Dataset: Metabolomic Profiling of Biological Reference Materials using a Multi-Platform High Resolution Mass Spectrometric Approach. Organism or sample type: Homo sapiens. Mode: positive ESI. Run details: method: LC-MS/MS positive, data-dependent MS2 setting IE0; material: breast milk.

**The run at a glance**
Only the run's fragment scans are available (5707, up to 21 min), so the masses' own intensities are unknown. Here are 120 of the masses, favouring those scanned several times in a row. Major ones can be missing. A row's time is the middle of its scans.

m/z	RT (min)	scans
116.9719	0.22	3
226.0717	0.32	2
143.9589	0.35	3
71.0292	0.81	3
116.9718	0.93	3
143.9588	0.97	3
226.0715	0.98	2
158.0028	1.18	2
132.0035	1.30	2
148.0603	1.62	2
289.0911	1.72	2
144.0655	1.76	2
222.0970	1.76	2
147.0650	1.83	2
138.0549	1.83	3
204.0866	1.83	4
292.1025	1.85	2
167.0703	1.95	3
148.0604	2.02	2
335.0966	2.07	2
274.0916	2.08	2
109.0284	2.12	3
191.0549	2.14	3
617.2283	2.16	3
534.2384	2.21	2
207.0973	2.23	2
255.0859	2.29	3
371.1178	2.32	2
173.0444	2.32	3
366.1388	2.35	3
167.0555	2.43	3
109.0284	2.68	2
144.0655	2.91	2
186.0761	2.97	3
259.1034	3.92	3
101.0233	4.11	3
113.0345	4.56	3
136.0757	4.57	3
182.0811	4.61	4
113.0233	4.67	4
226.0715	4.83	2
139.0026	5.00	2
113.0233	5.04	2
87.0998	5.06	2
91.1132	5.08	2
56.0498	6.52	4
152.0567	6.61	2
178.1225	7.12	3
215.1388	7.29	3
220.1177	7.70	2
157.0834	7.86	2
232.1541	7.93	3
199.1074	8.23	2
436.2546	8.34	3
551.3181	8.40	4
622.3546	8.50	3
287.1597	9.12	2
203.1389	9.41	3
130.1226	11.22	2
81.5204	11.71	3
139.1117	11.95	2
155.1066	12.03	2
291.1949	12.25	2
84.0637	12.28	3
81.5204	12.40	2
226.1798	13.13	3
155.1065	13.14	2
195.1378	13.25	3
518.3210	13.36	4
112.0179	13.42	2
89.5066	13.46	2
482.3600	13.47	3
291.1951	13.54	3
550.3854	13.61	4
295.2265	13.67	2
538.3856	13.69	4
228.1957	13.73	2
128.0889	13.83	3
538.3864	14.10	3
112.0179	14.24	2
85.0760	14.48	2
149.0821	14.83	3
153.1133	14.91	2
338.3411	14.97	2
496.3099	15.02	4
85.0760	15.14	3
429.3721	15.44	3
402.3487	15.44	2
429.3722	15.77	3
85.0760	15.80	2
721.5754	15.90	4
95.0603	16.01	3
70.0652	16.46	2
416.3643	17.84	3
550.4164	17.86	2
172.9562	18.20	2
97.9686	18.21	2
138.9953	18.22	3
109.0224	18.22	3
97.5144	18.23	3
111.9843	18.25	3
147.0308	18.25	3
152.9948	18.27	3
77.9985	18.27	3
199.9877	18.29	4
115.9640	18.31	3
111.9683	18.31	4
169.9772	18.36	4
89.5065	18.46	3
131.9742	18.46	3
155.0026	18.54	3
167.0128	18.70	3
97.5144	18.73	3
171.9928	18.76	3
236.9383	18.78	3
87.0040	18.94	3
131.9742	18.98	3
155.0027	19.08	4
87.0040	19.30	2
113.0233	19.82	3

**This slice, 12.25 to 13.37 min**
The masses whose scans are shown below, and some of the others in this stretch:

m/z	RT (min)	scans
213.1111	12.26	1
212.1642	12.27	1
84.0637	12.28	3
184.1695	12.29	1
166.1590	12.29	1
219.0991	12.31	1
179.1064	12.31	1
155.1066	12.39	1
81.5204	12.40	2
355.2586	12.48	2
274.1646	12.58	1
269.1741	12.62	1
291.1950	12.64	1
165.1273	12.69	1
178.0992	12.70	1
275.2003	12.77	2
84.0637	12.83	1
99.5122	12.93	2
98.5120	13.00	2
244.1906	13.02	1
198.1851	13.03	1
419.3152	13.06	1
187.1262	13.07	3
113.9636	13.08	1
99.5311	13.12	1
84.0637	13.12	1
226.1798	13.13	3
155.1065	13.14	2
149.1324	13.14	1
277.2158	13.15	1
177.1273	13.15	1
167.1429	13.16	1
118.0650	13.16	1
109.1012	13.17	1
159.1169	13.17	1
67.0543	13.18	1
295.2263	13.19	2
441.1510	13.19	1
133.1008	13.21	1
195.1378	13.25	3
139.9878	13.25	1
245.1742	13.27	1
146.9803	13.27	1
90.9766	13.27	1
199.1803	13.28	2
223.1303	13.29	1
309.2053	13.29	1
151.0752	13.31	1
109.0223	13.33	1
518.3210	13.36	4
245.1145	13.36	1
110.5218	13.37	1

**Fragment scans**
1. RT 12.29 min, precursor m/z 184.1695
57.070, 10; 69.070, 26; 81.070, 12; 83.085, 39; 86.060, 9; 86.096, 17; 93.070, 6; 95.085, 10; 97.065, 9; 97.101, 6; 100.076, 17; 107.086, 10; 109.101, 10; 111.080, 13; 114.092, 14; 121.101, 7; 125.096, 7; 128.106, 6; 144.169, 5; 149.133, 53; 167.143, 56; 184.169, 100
Composition C11H22NO+; not identified further. (p = 1.00).
Peaks: 184.169: C11H22NO+ (precursor); 167.143: C11H19O+ loss of NH3; 149.133: C11H17+ loss of H2O + NH3; 125.096: C8H13O+ loss of C3H9N; 121.101: C9H13+; 114.092: C6H12NO+ loss of C5H10; 111.080: C7H11O+ loss of C4H11N; 109.101: C8H13+ loss of C3H9NO; 107.086: C8H11+; 100.076: C5H10NO+ loss of C6H12; 97.101: C7H13+ loss of C4H9NO; 97.065: C6H9O+ loss of C5H13N; 95.085: C7H11+ loss of C4H11NO; 93.070: C7H9+; 86.096: C5H12N+ loss of C6H10O; 86.060: C4H8NO+ loss of C7H14; 83.085: C6H11+; 81.070: C6H9+; 69.070: C5H9+; 57.070: C4H9+

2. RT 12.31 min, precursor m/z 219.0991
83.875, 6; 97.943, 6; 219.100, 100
Composition C11H16NaO3+; not identified further. This ion alone may not settle the call.

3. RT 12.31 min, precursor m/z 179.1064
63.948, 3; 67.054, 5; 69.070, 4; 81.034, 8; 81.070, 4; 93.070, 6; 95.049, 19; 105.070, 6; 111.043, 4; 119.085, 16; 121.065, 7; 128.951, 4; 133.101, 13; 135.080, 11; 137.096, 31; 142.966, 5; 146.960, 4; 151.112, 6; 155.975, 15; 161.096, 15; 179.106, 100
Composition C11H15O2+; not identified further. A better scan would help confirm this. (p = 0.98).
Peaks: 179.106: C11H15O2+ (precursor); 161.096: C11H13O+ loss of H2O; 151.112: C10H15O+ loss of CO; 137.096: C9H13O+ loss of C2H2O; 135.080: C9H11O+ loss of C2H4O; 133.101: C10H13+ loss of CH2O2; 121.065: C8H9O+ loss of C3H6O; 119.085: C9H11+ loss of C2H4O2; 111.043: C6H7O2+ loss of C5H8; 105.070: C8H9+ loss of C3H6O2; 95.049: C6H7O+ loss of C5H8O; 93.070: C7H9+ loss of C4H6O2; 81.070: C6H9+ loss of C5H6O2; 81.034: C5H5O+ loss of C6H10O; 69.070: C5H9+; 67.054: C5H7+

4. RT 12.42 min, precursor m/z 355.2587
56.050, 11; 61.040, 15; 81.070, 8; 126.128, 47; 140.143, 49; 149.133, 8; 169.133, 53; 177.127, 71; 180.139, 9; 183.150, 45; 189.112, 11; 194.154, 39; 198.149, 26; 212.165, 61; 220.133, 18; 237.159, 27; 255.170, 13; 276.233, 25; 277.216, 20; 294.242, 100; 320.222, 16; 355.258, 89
Formula C19H34N2O4 ([M+H]+), rings plus double bonds: 4. No structure assigned.
Peaks: 355.258: C19H35N2O4+ (precursor); 320.222: C19H30NO3+ loss of H2O + NH3; 294.242: C18H32NO2+ loss of CH3NO2; 277.216: C18H29O2+ loss of CH6N2O2; 276.233: C18H30NO+ loss of CH5NO3; 255.170: C13H23N2O3+; 237.159: C13H21N2O2+; 212.165: C12H22NO2+; 198.149: C11H20NO2+; 194.154: C12H20NO+; 189.112: C9H17O4+; 183.150: C10H19N2O+; 180.139: C11H18NO+; 177.127: C12H17O+; 169.133: C9H17N2O+; 149.133: C11H17+; 140.143: C9H18N+; 126.128: C8H16N+; 81.070: C6H9+; 56.050: C3H6N+

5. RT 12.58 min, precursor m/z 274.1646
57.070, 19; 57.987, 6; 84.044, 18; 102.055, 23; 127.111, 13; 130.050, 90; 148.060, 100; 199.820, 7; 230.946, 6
Putatively Glu-C8:0 (C13H23NO5, [M+H]+): CCCCCCCC(=O)NC(CCC(=O)O)C(=O)O.
Peaks: 148.060: C5H10NO4+ (piece *NC(CCC(=O)O)C(=O)O); 130.050: C5H8NO3+; 127.111: C8H15O+ (piece *C(=O)CCCCCCC); 102.055: C4H8NO2+; 84.044: C4H6NO+; 57.070: C4H9+ (piece *CCCC)

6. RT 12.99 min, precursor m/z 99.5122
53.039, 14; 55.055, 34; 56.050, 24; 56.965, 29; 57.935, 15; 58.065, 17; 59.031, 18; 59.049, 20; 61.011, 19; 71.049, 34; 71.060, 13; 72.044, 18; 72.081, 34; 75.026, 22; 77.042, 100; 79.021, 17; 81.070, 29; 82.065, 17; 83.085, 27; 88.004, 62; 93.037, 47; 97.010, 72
No confident formula. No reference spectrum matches.

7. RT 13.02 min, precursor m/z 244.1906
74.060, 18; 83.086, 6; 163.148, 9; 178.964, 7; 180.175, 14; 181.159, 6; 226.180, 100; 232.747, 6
Likely formula C13H25NO3 ([M+H]+, ion C13H26NO3+). (p = 0.95).
Peaks: 226.180: C13H24NO2+ loss of H2O; 181.159: C12H21O+ loss of CH5NO2; 180.175: C12H22N+ loss of CH2O2 + H2O; 163.148: C12H19+; 83.086: C6H11+; 74.060: C3H8NO+

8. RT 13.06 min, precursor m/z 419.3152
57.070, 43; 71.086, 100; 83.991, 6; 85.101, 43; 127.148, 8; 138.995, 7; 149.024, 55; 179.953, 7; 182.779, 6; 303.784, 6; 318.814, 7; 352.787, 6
Likely formula C26H42O4 ([M+H]+, ion C26H43O4+). (p = 0.95). Class: Benzene and substituted derivatives.
Peaks: 149.024: C8H5O3+; 127.148: C9H19+; 85.101: C6H13+; 71.086: C5H11+; 57.070: C4H9+

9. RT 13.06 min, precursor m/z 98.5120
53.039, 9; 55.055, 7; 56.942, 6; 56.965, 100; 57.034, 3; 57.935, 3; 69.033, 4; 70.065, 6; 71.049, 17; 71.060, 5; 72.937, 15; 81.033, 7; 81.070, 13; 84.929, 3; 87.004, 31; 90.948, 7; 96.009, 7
No confident formula. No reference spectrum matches.

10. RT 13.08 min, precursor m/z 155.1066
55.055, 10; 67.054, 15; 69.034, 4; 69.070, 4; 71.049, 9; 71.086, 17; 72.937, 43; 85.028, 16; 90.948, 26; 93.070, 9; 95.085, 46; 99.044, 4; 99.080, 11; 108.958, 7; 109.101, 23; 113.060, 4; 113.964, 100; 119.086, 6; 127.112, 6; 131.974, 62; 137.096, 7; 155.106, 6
Likely formula C9H14O2 ([M+H]+, ion C9H15O2+). Some main peaks are unassigned, so the spectrum may be mixed.

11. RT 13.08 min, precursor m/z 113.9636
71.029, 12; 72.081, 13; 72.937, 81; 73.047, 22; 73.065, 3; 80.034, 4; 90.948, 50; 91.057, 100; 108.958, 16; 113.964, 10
Reads as iron adduct ion (FeC2H4NO+). (p = 0.97)

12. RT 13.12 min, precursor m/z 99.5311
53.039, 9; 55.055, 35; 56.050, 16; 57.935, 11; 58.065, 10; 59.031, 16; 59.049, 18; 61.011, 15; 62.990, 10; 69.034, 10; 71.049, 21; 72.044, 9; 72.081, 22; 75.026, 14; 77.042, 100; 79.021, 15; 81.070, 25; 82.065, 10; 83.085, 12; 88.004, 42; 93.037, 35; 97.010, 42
No confident formula. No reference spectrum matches.

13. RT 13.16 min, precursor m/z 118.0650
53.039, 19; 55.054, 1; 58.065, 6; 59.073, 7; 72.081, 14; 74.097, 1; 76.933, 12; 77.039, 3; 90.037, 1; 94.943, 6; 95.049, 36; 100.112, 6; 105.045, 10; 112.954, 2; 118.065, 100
Composition C8H8N+; not identified further.

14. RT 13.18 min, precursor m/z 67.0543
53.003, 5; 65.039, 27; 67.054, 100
Composition C5H7+; not identified further. May be an in-source fragment.

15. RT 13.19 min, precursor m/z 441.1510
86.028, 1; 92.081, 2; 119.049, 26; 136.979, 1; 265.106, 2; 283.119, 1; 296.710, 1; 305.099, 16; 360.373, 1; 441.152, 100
Likely formula C22H26O8 ([M+Na]+, ion C22H26NaO8+). (p = 0.95). Class: Benzene and substituted derivatives.
Peaks: 441.152: C22H26NaO8+ (precursor); 305.099: C14H18NaO6+; 265.106: C14H17O5+; 119.049: C8H7O+

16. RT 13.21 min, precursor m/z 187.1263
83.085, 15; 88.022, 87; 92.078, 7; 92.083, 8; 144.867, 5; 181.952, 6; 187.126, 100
Likely 3-cyclohexyl-1,1-dimethylthiourea, CN(C)C(=S)NC1CCCCC1 (C9H18N2S, [M+H]+). (p = 0.74).
Possible structures for C9H18N2S [M+H]+ (probability): 3-cyclohexyl-1,1-dimethylthiourea, CN(C)C(=S)NC1CCCCC1: 0.74; other: 0.26
Peaks: 187.126: C9H19N2S+ (precursor); 88.022: C3H6NS+ loss of C6H13N; 83.085: C6H11+ (piece *C1CCCCC1)

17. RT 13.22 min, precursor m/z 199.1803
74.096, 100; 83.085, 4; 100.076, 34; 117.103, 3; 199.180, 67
Likely formula C11H22N2O ([M+H]+, ion C11H23N2O+). (p = 0.95). Class: Organic carbonic acids and derivatives.
Possible structures for C11H22N2O [M+H]+ (probability): 3-cyclohexyl-1,1-diethylurea, CCN(CC)C(=O)NC1CCCCC1: 0.20; other: 0.80
Peaks: 199.180: C11H23N2O+ (precursor); 100.076: C5H10NO+ loss of C6H13N; 83.085: C6H11+; 74.096: C4H12N+

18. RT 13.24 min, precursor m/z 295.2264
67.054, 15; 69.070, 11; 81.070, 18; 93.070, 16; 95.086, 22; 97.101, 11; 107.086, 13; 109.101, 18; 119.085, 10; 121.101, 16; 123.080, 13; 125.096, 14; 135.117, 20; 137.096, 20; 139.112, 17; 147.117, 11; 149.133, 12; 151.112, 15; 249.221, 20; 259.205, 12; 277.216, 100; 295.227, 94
Likely formula C18H30O3 ([M+H]+, ion C18H31O3+). (p = 0.85).
Possible structures for C18H30O3 [M+H]+ (probability): 13-(3-oxocyclopenten-1-yl)tridecanoic acid, O=C(O)CCCCCCCCCCCCC1=CC(=O)CC1: 0.08; CCCCCC1=C(CCCCCCCC(=O)O)CCC1=O (in silico): 0.04; 8-((1R,5S)-2-oxo-5-pentylcyclopent-3-en-1-yl)octanoic acid, CCCCCC1C=CC(=O)C1CCCCCCCC(=O)O: 0.04; other: 0.84
Peaks: 295.227: C18H31O3+ (precursor); 277.216: C18H29O2+ loss of H2O; 259.205: C18H27O+ loss of 2 H2O; 249.221: C17H29O+ loss of CH2O2; 151.112: C10H15O+; 149.133: C11H17+; 147.117: C11H15+; 139.112: C9H15O+; 137.096: C9H13O+; 135.117: C10H15+; 125.096: C8H13O+; 123.080: C8H11O+; 121.101: C9H13+; 119.085: C9H11+; 109.101: C8H13+; 107.086: C8H11+; 97.101: C7H13+; 95.086: C7H11+; 93.070: C7H9+; 81.070: C6H9+; 69.070: C5H9+; 67.054: C5H7+

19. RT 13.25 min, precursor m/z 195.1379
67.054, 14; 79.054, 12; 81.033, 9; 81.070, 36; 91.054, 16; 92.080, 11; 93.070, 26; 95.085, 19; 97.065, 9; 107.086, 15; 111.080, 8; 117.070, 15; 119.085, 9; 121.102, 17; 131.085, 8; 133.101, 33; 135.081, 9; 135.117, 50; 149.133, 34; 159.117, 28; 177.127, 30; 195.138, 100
Composition C12H19O2+; not identified further. (p = 1.00).
Peaks: 195.138: C12H19O2+ (precursor); 177.127: C12H17O+ loss of H2O; 159.117: C12H15+ loss of 2 H2O; 149.133: C11H17+ loss of CH2O2; 135.117: C10H15+ loss of C2H4O2; 135.081: C9H11O+ loss of C3H8O; 133.101: C10H13+ loss of C2H6O2; 131.085: C10H11+; 121.102: C9H13+ loss of C3H6O2; 119.085: C9H11+ loss of C3H8O2; 117.070: C9H9+; 111.080: C7H11O+ loss of C5H8O; 107.086: C8H11+ loss of C4H8O2; 97.065: C6H9O+ loss of C6H10O; 95.085: C7H11+; 93.070: C7H9+; 91.054: C7H7+; 81.070: C6H9+; 81.033: C5H5O+; 79.054: C6H7+; 67.054: C5H7+

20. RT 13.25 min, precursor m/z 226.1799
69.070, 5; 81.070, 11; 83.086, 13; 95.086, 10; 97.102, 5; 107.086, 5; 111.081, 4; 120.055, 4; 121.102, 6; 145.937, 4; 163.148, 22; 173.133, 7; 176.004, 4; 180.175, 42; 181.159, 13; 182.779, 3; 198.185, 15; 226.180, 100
Composition C13H24NO2+; not identified further. (p = 1.00).
Peaks: 226.180: C13H24NO2+ (precursor); 198.185: C12H24NO+ loss of CO; 181.159: C12H21O+ loss of CH3NO; 180.175: C12H22N+ loss of CH2O2; 173.133: C13H17+ loss of 2 H2O + NH3; 163.148: C12H19+ loss of CH5NO2; 121.102: C9H13+; 111.081: C7H11O+; 107.086: C8H11+; 97.102: C7H13+; 95.086: C7H11+; 83.086: C6H11+; 81.070: C6H9+; 69.070: C5H9+

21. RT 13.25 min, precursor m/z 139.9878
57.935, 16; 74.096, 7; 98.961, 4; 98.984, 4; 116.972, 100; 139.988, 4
Likely inorganic or metal-containing ion. (p = 0.80)

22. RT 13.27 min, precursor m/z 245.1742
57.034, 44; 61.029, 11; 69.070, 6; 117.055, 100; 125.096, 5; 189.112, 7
Likely formula C13H24O4 ([M+H]+, ion C13H25O4+). (p = 0.87).
Peaks: 189.112: C9H17O4+ loss of C4H8; 125.096: C8H13O+; 117.055: C5H9O3+; 69.070: C5H9+; 61.029: C2H5O2+; 57.034: C3H5O+

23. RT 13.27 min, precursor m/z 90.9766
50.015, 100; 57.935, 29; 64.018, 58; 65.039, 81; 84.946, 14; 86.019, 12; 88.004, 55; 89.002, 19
No confident formula. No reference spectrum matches.

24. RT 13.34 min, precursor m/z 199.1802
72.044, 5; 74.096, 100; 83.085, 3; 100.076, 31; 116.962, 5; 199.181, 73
Likely formula C11H22N2O ([M+H]+, ion C11H23N2O+). (p = 0.94). Class: Organic carbonic acids and derivatives.
Possible structures for C11H22N2O [M+H]+ (probability): 3-cyclohexyl-1,1-diethylurea, CCN(CC)C(=O)NC1CCCCC1: 0.20; other: 0.80
Peaks: 199.181: C11H23N2O+ (precursor); 100.076: C5H10NO+ loss of C6H13N; 74.096: C4H12N+; 72.044: C3H6NO+

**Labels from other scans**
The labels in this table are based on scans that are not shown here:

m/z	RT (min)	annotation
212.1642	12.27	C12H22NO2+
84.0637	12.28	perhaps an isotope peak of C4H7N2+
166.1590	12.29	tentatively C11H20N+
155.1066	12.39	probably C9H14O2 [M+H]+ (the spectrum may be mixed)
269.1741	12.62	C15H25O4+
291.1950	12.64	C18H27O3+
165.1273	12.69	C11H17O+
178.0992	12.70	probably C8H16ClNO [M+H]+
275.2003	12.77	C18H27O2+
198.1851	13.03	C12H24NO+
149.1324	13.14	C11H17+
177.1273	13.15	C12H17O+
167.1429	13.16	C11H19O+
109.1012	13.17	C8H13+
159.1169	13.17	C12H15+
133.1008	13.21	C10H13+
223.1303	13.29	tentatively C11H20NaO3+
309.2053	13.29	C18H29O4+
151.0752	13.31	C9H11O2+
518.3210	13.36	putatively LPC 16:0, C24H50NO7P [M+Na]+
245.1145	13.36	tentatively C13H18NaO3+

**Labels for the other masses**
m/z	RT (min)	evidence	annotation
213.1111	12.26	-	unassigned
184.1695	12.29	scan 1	C11H22NO+
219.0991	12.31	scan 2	probably C11H16NaO3+
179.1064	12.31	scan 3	probably C11H15O2+
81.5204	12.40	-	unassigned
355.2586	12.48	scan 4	probably C19H34N2O4 [M+H]+
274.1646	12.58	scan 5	putatively Glu-C8:0, C13H23NO5 [M+H]+
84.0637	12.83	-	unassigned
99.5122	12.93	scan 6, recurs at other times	unassigned (perhaps background, or a peak's tail)
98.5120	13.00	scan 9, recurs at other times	unassigned (perhaps background, or a peak's tail)
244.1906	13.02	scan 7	probably C13H25NO3 [M+H]+
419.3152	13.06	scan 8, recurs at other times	probably C26H42O4 [M+H]+ (perhaps background, or a peak's tail)
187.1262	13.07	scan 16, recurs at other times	likely 3-cyclohexyl-1,1-dimethylthiourea, C9H18N2S [M+H]+ (perhaps background, or a peak's tail)
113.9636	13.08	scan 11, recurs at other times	probably an iron adduct ion (perhaps background, or a peak's tail)
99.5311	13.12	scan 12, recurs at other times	unassigned (perhaps background, or a peak's tail)
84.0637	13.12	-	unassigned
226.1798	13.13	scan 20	C13H24NO2+
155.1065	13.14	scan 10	probably C9H14O2 [M+H]+ (the spectrum may be mixed)
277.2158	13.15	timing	probably [M+H-H2O]+ of the molecule that gives 295.2263 (C18H30O3)
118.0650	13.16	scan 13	probably C8H8N+
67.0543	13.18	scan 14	probably C5H7+
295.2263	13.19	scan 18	probably C18H30O3 [M+H]+
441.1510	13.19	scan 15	probably C22H26O8 [M+Na]+
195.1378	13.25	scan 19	C12H19O2+
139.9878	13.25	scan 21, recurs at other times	probably an inorganic or metal-containing ion (perhaps background, or a peak's tail)
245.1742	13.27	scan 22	probably C13H24O4 [M+H]+
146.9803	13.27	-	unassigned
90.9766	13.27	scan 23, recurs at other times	unassigned (perhaps background, or a peak's tail)
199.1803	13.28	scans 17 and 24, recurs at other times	probably C11H22N2O [M+H]+ (perhaps background, or a peak's tail)
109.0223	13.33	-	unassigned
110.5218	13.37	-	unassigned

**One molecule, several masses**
- At 13.19 min, 2 masses probably come from one molecule, C18H30O3: 295.2263 [M+H]+ and 277.2158 [M+H-H2O]+.